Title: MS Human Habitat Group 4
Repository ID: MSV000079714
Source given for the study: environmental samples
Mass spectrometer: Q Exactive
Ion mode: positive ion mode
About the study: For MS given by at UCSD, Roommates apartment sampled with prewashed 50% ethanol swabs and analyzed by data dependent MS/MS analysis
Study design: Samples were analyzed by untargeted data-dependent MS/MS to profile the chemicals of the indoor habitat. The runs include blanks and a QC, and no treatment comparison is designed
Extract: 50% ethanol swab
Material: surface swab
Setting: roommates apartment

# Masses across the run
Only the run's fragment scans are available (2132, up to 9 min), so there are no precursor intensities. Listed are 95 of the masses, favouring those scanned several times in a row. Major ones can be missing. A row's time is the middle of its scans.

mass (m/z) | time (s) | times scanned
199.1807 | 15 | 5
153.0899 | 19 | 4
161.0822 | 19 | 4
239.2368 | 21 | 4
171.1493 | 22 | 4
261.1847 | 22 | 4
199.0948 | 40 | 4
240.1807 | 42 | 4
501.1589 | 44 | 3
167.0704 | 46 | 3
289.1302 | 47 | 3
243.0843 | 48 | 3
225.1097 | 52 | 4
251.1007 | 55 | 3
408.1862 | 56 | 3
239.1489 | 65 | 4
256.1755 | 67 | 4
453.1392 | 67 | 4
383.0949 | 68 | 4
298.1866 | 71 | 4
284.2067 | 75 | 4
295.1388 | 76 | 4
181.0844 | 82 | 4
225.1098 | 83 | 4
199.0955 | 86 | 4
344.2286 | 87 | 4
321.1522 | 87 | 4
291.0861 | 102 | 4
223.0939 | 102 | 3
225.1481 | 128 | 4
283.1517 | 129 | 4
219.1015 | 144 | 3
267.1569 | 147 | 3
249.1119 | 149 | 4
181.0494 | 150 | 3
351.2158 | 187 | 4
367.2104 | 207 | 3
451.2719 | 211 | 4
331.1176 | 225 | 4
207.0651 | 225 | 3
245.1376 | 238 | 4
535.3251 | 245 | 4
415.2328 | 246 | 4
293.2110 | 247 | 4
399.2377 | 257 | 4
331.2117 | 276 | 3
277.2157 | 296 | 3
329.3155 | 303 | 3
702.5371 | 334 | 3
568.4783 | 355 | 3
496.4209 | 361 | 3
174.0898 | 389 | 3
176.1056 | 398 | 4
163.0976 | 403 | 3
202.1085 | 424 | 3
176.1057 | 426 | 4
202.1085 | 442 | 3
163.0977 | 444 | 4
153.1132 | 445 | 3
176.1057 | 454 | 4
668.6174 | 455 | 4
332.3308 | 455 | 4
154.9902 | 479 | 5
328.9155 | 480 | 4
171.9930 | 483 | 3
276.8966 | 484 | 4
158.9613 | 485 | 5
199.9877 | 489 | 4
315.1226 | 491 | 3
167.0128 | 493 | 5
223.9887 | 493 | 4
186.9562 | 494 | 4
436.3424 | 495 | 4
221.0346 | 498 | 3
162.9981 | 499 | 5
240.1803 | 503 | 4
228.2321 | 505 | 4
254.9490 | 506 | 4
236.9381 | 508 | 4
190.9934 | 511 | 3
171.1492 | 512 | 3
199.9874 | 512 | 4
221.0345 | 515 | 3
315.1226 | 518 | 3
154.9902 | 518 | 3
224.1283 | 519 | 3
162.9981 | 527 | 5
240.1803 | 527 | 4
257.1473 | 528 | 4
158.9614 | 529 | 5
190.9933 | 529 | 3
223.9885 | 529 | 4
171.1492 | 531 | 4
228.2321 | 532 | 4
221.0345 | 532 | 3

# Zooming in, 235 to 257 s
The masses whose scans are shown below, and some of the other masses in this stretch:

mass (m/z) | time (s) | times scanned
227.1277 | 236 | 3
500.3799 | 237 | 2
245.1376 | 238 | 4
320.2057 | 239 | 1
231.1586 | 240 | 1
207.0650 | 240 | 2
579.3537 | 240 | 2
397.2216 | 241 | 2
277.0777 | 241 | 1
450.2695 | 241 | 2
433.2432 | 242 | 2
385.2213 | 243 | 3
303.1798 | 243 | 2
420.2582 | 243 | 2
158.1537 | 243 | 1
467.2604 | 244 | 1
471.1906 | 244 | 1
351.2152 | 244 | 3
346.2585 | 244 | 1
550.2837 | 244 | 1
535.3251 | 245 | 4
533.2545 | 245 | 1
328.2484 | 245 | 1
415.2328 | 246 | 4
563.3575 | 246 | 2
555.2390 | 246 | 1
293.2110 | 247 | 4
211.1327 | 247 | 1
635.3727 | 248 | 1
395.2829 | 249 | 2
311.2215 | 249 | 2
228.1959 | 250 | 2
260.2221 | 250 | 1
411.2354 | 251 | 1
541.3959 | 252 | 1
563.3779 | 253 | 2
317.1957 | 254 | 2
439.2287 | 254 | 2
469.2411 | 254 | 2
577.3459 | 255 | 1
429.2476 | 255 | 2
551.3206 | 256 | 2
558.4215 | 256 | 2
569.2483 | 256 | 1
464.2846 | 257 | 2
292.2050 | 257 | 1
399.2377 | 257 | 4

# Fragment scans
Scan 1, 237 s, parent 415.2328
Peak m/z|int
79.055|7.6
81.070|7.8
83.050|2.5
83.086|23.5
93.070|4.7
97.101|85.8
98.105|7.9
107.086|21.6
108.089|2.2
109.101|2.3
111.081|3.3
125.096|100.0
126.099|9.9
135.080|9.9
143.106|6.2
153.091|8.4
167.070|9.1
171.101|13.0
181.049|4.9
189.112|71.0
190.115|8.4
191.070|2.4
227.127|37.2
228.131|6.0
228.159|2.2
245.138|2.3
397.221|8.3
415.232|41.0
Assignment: Composition C21H35O8+; not identified further.
Peaks: 79.055 C6H7+; 81.070 C6H9+; 83.086 C6H11+; 93.070 C7H9+; 97.101 C7H13+; 107.086 C8H11+; 135.080 C9H11O+; 143.106 C8H15O2+; 153.091 C9H13O2+; 167.070 C9H11O3+; 171.101 C9H15O3+; 181.049 C9H9O4+; 189.112 C9H17O4+; 227.127 C12H19O4+; 397.221 C21H33O7+ loss of H2O; 415.232 precursor

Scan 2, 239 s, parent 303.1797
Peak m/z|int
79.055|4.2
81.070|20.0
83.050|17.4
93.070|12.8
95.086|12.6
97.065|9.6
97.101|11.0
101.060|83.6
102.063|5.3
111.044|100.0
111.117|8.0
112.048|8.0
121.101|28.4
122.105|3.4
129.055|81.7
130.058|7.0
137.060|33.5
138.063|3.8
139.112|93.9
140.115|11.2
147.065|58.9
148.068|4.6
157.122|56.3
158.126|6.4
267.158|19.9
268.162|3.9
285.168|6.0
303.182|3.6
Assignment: Composition C15H27O6+; not identified further.
Peaks: 79.055 C6H7+; 81.070 C6H9+; 83.050 C5H7O+; 93.070 C7H9+; 95.086 C7H11+; 97.065 C6H9O+; 97.101 C7H13+; 101.060 C5H9O2+; 111.044 C6H7O2+; 111.117 C8H15+; 121.101 C9H13+; 129.055 C6H9O3+; 137.060 C8H9O2+; 139.112 C9H15O+; 147.065 C6H11O4+; 157.122 C9H17O2+; 267.158 C15H23O4+ loss of 2 H2O; 303.182 precursor

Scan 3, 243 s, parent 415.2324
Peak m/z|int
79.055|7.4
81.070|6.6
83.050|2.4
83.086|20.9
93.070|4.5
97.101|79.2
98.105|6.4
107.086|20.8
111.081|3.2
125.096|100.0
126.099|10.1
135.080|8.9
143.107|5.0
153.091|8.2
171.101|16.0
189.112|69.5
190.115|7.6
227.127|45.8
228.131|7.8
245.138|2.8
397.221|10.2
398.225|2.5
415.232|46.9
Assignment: Composition C21H35O8+; not identified further.
Peaks: 79.055 C6H7+; 81.070 C6H9+; 83.086 C6H11+; 93.070 C7H9+; 97.101 C7H13+; 107.086 C8H11+; 135.080 C9H11O+; 143.107 C8H15O2+; 153.091 C9H13O2+; 171.101 C9H15O3+; 189.112 C9H17O4+; 227.127 C12H19O4+; 397.221 C21H33O7+ loss of H2O; 415.232 precursor

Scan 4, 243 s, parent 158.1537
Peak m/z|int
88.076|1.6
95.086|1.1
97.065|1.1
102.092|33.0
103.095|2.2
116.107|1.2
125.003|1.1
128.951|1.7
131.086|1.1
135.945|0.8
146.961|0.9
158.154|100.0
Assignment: C9H20NO+; most likely C9H19NO as [M+H]+. No structure assigned.
Peaks: 88.076 C4H10NO+ loss of C5H10; 102.092 C5H12NO+ loss of C4H8; 158.154 precursor

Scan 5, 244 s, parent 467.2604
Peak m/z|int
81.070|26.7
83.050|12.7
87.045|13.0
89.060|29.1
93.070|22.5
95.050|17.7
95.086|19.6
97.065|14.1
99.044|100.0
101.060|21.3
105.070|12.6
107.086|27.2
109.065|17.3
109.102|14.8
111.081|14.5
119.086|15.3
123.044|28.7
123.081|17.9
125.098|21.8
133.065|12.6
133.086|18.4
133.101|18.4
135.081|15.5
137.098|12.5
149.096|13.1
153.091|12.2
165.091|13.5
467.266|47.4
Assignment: By mass alone: 149.096 C10H13O+, 135.081 C9H11O+, 123.081 C8H11O+, 119.086 C9H11+, 111.081 C7H11O+, 109.102 C8H13+, 109.065 C7H9O+, 107.086 C8H11+, 105.070 C8H9+, 101.060 C5H9O2+, 99.044 C5H7O2+, 97.065 C6H9O+, 95.086 C7H11+, 95.050 C6H7O+, 93.070 C7H9+, 89.060 C4H9O2+, 87.045 C4H7O2+, 81.070 C6H9+. Ranked ion formulas (unconfirmed): C20H39N2O10+ 0.12.

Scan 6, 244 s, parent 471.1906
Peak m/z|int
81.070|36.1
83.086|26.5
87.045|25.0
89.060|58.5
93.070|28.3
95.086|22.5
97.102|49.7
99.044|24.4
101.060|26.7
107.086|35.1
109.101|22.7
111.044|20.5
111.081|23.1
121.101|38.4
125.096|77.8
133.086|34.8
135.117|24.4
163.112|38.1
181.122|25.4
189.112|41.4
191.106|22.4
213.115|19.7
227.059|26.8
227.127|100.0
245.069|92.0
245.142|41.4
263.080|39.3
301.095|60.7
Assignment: By mass alone: 135.117 C10H15+, 121.101 C9H13+, 111.081 C7H11O+, 111.044 C6H7O2+, 109.101 C8H13+, 107.086 C8H11+, 101.060 C5H9O2+, 99.044 C5H7O2+, 97.102 C7H13+, 95.086 C7H11+, 93.070 C7H9+, 89.060 C4H9O2+, 87.045 C4H7O2+, 83.086 C6H11+, 81.070 C6H9+.

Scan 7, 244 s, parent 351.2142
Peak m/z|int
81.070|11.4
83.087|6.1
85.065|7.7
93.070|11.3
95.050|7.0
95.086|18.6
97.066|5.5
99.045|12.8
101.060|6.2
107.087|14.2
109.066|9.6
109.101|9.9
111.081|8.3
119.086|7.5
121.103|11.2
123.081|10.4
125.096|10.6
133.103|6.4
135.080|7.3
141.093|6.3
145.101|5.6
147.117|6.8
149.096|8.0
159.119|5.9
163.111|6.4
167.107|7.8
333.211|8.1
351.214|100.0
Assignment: Composition C18H32NaO5+; not identified further. Another ion of the same compound would help confirm this.
Peaks: 81.070 C6H9+; 85.065 C5H9O+; 93.070 C7H9+; 95.050 C6H7O+; 95.086 C7H11+; 101.060 C5H9O2+; 109.101 C8H13+; 111.081 C7H11O+; 119.086 C9H11+; 123.081 C8H11O+; 135.080 C9H11O+; 145.101 C11H13+; 147.117 C11H15+; 149.096 C10H13O+; 163.111 C11H15O+; 167.107 C10H15O2+; 351.214 precursor

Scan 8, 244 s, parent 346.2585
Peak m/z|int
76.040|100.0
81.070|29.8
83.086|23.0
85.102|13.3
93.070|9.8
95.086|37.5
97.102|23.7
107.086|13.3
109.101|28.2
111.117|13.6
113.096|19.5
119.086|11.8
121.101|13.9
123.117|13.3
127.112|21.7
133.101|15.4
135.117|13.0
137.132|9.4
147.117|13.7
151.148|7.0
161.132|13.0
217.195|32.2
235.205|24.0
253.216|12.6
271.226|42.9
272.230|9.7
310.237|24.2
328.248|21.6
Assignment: C18H36NO5+; most likely C18H35NO5 as [M+H]+. No structure assigned. Likely class: Carboxylic acids and derivatives.
Peaks: 76.040 C2H6NO2+; 81.070 C6H9+; 83.086 C6H11+; 85.102 C6H13+; 93.070 C7H9+; 95.086 C7H11+; 97.102 C7H13+; 107.086 C8H11+; 109.101 C8H13+; 111.117 C8H15+; 113.096 C7H13O+; 119.086 C9H11+; 121.101 C9H13+; 123.117 C9H15+; 127.112 C8H15O+; 135.117 C10H15+; 137.132 C10H17+; 147.117 C11H15+; 151.148 C11H19+; 161.132 C12H17+; 217.195 C16H25+; 235.205 C16H27O+; 253.216 C16H29O2+ loss of C2H7NO3; 271.226 C16H31O3+ loss of C2H5NO2; 310.237 C18H32NO3+ loss of 2 H2O; 328.248 C18H34NO4+ loss of H2O

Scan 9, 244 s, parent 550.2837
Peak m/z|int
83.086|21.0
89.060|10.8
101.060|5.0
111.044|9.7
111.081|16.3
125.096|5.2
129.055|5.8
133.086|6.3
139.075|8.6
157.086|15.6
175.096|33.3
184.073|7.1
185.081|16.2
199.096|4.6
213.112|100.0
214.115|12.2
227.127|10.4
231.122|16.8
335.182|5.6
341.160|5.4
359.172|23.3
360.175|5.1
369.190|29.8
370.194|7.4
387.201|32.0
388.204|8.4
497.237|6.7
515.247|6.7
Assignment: By mass alone: 129.055 C6H9O3+, 111.081 C7H11O+, 111.044 C6H7O2+, 89.060 C4H9O2+, 83.086 C6H11+.

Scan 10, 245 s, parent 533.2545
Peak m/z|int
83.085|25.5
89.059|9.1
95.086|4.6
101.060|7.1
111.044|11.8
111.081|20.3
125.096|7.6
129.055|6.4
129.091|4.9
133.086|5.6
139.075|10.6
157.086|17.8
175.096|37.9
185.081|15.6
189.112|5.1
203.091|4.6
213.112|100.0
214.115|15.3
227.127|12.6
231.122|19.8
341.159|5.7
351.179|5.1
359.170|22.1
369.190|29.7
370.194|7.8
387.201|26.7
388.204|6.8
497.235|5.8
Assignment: By mass alone: 129.055 C6H9O3+, 111.081 C7H11O+, 111.044 C6H7O2+, 101.060 C5H9O2+, 89.059 C4H9O2+, 83.085 C6H11+. Ranked ion formulas (unconfirmed): C20H41N2O14+ 0.33.

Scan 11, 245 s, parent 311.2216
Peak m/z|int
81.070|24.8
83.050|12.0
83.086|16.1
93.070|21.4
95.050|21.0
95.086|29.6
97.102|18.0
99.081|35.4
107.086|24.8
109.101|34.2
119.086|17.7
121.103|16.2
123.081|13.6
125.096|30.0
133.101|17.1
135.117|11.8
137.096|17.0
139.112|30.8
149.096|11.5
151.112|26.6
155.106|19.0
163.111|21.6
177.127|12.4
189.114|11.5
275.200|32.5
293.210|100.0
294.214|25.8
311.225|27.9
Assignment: Composition C18H31O4+; not identified further. May be an in-source fragment.
Peaks: 81.070 C6H9+; 83.050 C5H7O+; 83.086 C6H11+; 93.070 C7H9+; 95.050 C6H7O+; 95.086 C7H11+; 97.102 C7H13+; 99.081 C6H11O+; 107.086 C8H11+; 109.101 C8H13+; 119.086 C9H11+; 123.081 C8H11O+; 135.117 C10H15+; 137.096 C9H13O+; 139.112 C9H15O+; 149.096 C10H13O+; 151.112 C10H15O+; 155.106 C9H15O2+; 163.111 C11H15O+; 177.127 C12H17O+; 275.200 C18H27O2+ loss of 2 H2O; 293.210 C18H29O3+ loss of H2O; 311.225 precursor

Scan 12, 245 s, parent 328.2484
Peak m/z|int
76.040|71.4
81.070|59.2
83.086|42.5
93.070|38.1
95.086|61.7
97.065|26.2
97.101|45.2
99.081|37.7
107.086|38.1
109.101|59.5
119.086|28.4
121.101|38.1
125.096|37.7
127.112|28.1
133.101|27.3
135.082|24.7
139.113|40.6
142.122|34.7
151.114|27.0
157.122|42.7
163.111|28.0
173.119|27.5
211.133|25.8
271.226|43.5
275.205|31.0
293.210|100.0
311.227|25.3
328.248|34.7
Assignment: Appears at about the same time as scan 8, and the two masses fit one molecule, C18H35NO5, as [M+H]+ there and [M+H-H2O]+ here. So this ion is probably C18H34NO4+.
Peaks: 76.040 C2H6NO2+; 81.070 C6H9+; 83.086 C6H11+; 93.070 C7H9+; 95.086 C7H11+; 97.065 C6H9O+; 97.101 C7H13+; 99.081 C6H11O+; 107.086 C8H11+; 109.101 C8H13+; 119.086 C9H11+; 121.101 C9H13+; 127.112 C8H15O+; 142.122 C8H16NO+; 157.122 C9H17O2+; 163.111 C11H15O+; 173.119 C12H15N+•; 211.133 C12H19O3+; 271.226 C16H31O3+ loss of C2H3NO; 328.248 precursor

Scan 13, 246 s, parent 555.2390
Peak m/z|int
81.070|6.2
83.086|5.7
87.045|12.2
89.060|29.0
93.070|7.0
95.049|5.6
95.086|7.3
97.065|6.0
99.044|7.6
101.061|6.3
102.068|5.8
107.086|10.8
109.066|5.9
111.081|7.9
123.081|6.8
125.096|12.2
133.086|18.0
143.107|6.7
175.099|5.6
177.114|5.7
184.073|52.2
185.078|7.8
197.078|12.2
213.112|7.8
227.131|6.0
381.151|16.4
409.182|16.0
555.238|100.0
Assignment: Mass differences fit C6H10O4 to 409.182. By mass alone: 143.107 C8H15O2+, 123.081 C8H11O+, 111.081 C7H11O+, 107.086 C8H11+, 99.044 C5H7O2+, 97.065 C6H9O+, 95.086 C7H11+, 95.049 C6H7O+, 93.070 C7H9+, 89.060 C4H9O2+, 87.045 C4H7O2+, 83.086 C6H11+, 81.070 C6H9+. Ranked ion formulas (unconfirmed): C25H40NaO12+ 0.14.

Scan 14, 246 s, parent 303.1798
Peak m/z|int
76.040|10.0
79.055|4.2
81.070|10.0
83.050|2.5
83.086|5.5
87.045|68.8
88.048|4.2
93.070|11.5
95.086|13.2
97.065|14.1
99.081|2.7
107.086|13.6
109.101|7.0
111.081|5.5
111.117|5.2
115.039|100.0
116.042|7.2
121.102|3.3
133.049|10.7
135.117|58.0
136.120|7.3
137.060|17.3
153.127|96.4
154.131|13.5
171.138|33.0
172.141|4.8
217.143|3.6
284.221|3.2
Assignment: C15H27O6+; most likely C15H26O6 as [M+H]+. No structure assigned.
Peaks: 79.055 C6H7+; 81.070 C6H9+; 83.086 C6H11+; 87.045 C4H7O2+; 93.070 C7H9+; 95.086 C7H11+; 97.065 C6H9O+; 107.086 C8H11+; 109.101 C8H13+; 111.081 C7H11O+; 111.117 C8H15+; 115.039 C5H7O3+; 133.049 C5H9O4+; 135.117 C10H15+; 137.060 C8H9O2+; 153.127 C10H17O+; 171.138 C10H19O2+

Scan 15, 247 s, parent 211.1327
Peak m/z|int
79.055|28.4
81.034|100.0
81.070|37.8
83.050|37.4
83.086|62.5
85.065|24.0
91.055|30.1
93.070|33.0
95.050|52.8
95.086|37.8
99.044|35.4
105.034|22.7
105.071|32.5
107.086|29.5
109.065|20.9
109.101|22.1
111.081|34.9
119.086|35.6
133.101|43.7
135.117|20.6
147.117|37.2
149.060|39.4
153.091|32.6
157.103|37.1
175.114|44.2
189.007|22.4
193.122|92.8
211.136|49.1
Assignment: Composition C12H19O3+; not identified further.
Peaks: 79.055 C6H7+; 81.034 C5H5O+; 81.070 C6H9+; 83.050 C5H7O+; 83.086 C6H11+; 85.065 C5H9O+; 91.055 C7H7+; 93.070 C7H9+; 95.050 C6H7O+; 95.086 C7H11+; 99.044 C5H7O2+; 105.034 C7H5O+; 107.086 C8H11+; 109.065 C7H9O+; 109.101 C8H13+; 111.081 C7H11O+; 119.086 C9H11+ loss of C3H8O3; 135.117 C10H15+ loss of C2H4O3; 147.117 C11H15+ loss of CH2O2 + H2O; 149.060 C9H9O2+; 153.091 C9H13O2+ loss of C3H6O; 193.122 C12H17O2+ loss of H2O

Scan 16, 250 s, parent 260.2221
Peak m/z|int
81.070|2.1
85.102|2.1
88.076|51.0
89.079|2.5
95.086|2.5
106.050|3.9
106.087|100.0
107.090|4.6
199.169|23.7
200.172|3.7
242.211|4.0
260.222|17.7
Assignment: [M+H]+ of C14H29NO3, probably N,N-bis(2-hydroxyethyl)decanamide, CCCCCCCCCC(=O)N(CCO)CCO. Likely class: Fatty Acyls.
Ranked candidates for C14H29NO3 [M+H]+: N,N-bis(2-hydroxyethyl)decanamide, CCCCCCCCCC(=O)N(CCO)CCO (77%); other (23%)
Peaks: 88.076 C4H10NO+; 106.087 C4H12NO2+ (*N(CCO)CCO); 199.169 C12H23O2+ loss of C2H7NO; 260.222 precursor

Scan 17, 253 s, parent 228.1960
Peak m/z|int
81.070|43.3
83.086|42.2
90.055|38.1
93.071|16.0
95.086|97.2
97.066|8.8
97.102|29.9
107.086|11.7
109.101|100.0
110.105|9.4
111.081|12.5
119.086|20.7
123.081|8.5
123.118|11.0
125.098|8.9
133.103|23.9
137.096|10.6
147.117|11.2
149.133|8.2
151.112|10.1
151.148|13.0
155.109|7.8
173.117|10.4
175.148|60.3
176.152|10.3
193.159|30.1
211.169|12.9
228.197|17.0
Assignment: Composition C13H26NO2+; not identified further. Likely class: Fatty Acyls.
Peaks: 81.070 C6H9+; 83.086 C6H11+; 90.055 C3H8NO2+; 95.086 C7H11+; 97.102 C7H13+; 107.086 C8H11+; 109.101 C8H13+; 111.081 C7H11O+; 119.086 C9H11+; 123.081 C8H11O+; 147.117 C11H15+; 149.133 C11H17+; 151.112 C10H15O+; 151.148 C11H19+ loss of C2H7NO2; 175.148 C13H19+ loss of 2 H2O + NH3; 193.159 C13H21O+ loss of H2O + NH3; 211.169 C13H23O2+ loss of NH3; 228.197 precursor

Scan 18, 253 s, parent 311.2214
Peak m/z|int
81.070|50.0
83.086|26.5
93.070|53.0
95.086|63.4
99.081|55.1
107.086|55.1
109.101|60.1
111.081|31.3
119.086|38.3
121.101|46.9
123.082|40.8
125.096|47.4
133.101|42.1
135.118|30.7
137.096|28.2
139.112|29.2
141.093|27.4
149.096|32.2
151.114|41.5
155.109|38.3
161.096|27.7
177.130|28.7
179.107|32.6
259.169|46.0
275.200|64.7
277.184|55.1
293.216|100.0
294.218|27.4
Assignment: Composition C18H31O4+; not identified further. Likely class: Fatty Acyls.
Peaks: 81.070 C6H9+; 83.086 C6H11+; 93.070 C7H9+; 95.086 C7H11+; 99.081 C6H11O+; 107.086 C8H11+; 109.101 C8H13+; 111.081 C7H11O+; 119.086 C9H11+; 121.101 C9H13+; 137.096 C9H13O+; 139.112 C9H15O+; 149.096 C10H13O+; 161.096 C11H13O+; 179.107 C11H15O2+; 259.169 C17H23O2+; 275.200 C18H27O2+ loss of 2 H2O

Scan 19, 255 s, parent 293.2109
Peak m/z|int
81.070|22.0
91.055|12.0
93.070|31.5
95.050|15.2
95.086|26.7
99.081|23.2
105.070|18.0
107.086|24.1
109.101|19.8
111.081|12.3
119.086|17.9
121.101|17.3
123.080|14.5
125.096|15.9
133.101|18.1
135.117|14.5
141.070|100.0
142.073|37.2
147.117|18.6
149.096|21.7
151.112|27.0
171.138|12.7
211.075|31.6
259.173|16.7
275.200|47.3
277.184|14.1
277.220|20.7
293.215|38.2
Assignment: Composition C18H29O3+; not identified further.
Peaks: 81.070 C6H9+; 91.055 C7H7+; 93.070 C7H9+; 95.050 C6H7O+; 95.086 C7H11+; 99.081 C6H11O+; 105.070 C8H9+; 107.086 C8H11+; 109.101 C8H13+; 111.081 C7H11O+; 119.086 C9H11+; 121.101 C9H13+; 123.080 C8H11O+; 135.117 C10H15+; 141.070 C11H9+; 147.117 C11H15+; 149.096 C10H13O+; 151.112 C10H15O+; 171.138 C10H19O2+; 275.200 C18H27O2+ loss of H2O; 293.215 precursor

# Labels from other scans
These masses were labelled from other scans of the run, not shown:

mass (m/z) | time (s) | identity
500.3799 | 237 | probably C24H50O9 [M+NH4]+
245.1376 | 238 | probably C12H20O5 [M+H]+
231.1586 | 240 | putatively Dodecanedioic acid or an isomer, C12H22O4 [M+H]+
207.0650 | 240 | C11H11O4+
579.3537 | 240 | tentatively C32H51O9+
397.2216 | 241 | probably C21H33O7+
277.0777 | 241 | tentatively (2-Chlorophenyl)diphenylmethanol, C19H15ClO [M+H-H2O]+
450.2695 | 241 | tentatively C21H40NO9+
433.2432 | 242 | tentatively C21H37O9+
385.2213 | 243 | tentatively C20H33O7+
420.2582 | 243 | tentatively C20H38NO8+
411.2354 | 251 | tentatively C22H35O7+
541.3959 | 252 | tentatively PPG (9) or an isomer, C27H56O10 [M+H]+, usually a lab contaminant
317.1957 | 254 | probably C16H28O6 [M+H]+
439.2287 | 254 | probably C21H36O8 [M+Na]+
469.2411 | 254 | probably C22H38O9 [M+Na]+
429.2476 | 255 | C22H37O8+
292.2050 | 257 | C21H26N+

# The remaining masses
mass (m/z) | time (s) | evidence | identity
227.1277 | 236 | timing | probably [M+H-H2O]+ of the molecule that gives 245.1376 (C12H20O5)
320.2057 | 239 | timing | probably [M+NH4]+ of the molecule that gives 303.1798 (C15H26O6)
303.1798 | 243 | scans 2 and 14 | probably C15H26O6 [M+H]+
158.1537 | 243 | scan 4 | probably C9H19NO [M+H]+
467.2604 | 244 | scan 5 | unknown
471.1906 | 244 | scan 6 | unknown
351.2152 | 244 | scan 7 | probably C18H32NaO5+
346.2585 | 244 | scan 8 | probably C18H35NO5 [M+H]+
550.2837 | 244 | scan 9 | unknown
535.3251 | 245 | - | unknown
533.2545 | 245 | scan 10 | unknown
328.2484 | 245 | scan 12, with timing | probably [M+H-H2O]+ of the molecule that gives 346.2585 (C18H35NO5)
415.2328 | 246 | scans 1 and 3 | C21H35O8+
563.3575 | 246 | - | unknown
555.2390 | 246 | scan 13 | unknown
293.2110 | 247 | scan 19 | C18H29O3+
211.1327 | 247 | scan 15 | C12H19O3+
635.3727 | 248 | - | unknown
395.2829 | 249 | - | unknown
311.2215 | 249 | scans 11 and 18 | C18H31O4+
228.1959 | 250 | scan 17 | C13H26NO2+
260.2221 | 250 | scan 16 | likely N,N-bis(2-hydroxyethyl)decanamide, C14H29NO3 [M+H]+, usually a lab contaminant
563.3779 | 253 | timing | probably [M+Na]+ of the molecule that gives 541.3959 (tentatively PPG (9) or an isomer), usually a lab contaminant
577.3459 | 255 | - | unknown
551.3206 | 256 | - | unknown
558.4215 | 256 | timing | probably [M+NH4]+ of the molecule that gives 541.3959 (tentatively PPG (9) or an isomer), usually a lab contaminant
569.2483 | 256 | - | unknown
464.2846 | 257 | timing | probably [M+NH4]+ of the molecule that gives 469.2411 (C22H38O9)
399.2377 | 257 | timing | probably [M+H-H2O]+ of the molecule that gives 439.2287 (C21H36O8)

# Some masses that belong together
- At 238 s, 2 masses probably come from one molecule, C12H20O5: 245.1376 [M+H]+ and 227.1277 [M+H-H2O]+.
- At 243 s, 2 masses probably come from one molecule, C15H26O6: 303.1798 [M+H]+ and 320.2057 [M+NH4]+.
- At 244 s, 2 masses probably come from one molecule, C18H35NO5: 346.2585 [M+H]+ and 328.2484 [M+H-H2O]+.
- At 252 s, 3 masses probably come from one molecule, tentatively PPG (9) or an isomer (C27H56O10), usually a lab contaminant: 541.3959 [M+H]+, 563.3779 [M+Na]+ and 558.4215 [M+NH4]+.
- At 254 s, 2 masses probably come from one molecule, C21H36O8: 439.2287 [M+Na]+ and 399.2377 [M+H-H2O]+.
- At 254 s, 2 masses probably come from one molecule, C22H38O9: 469.2411 [M+Na]+ and 464.2846 [M+NH4]+.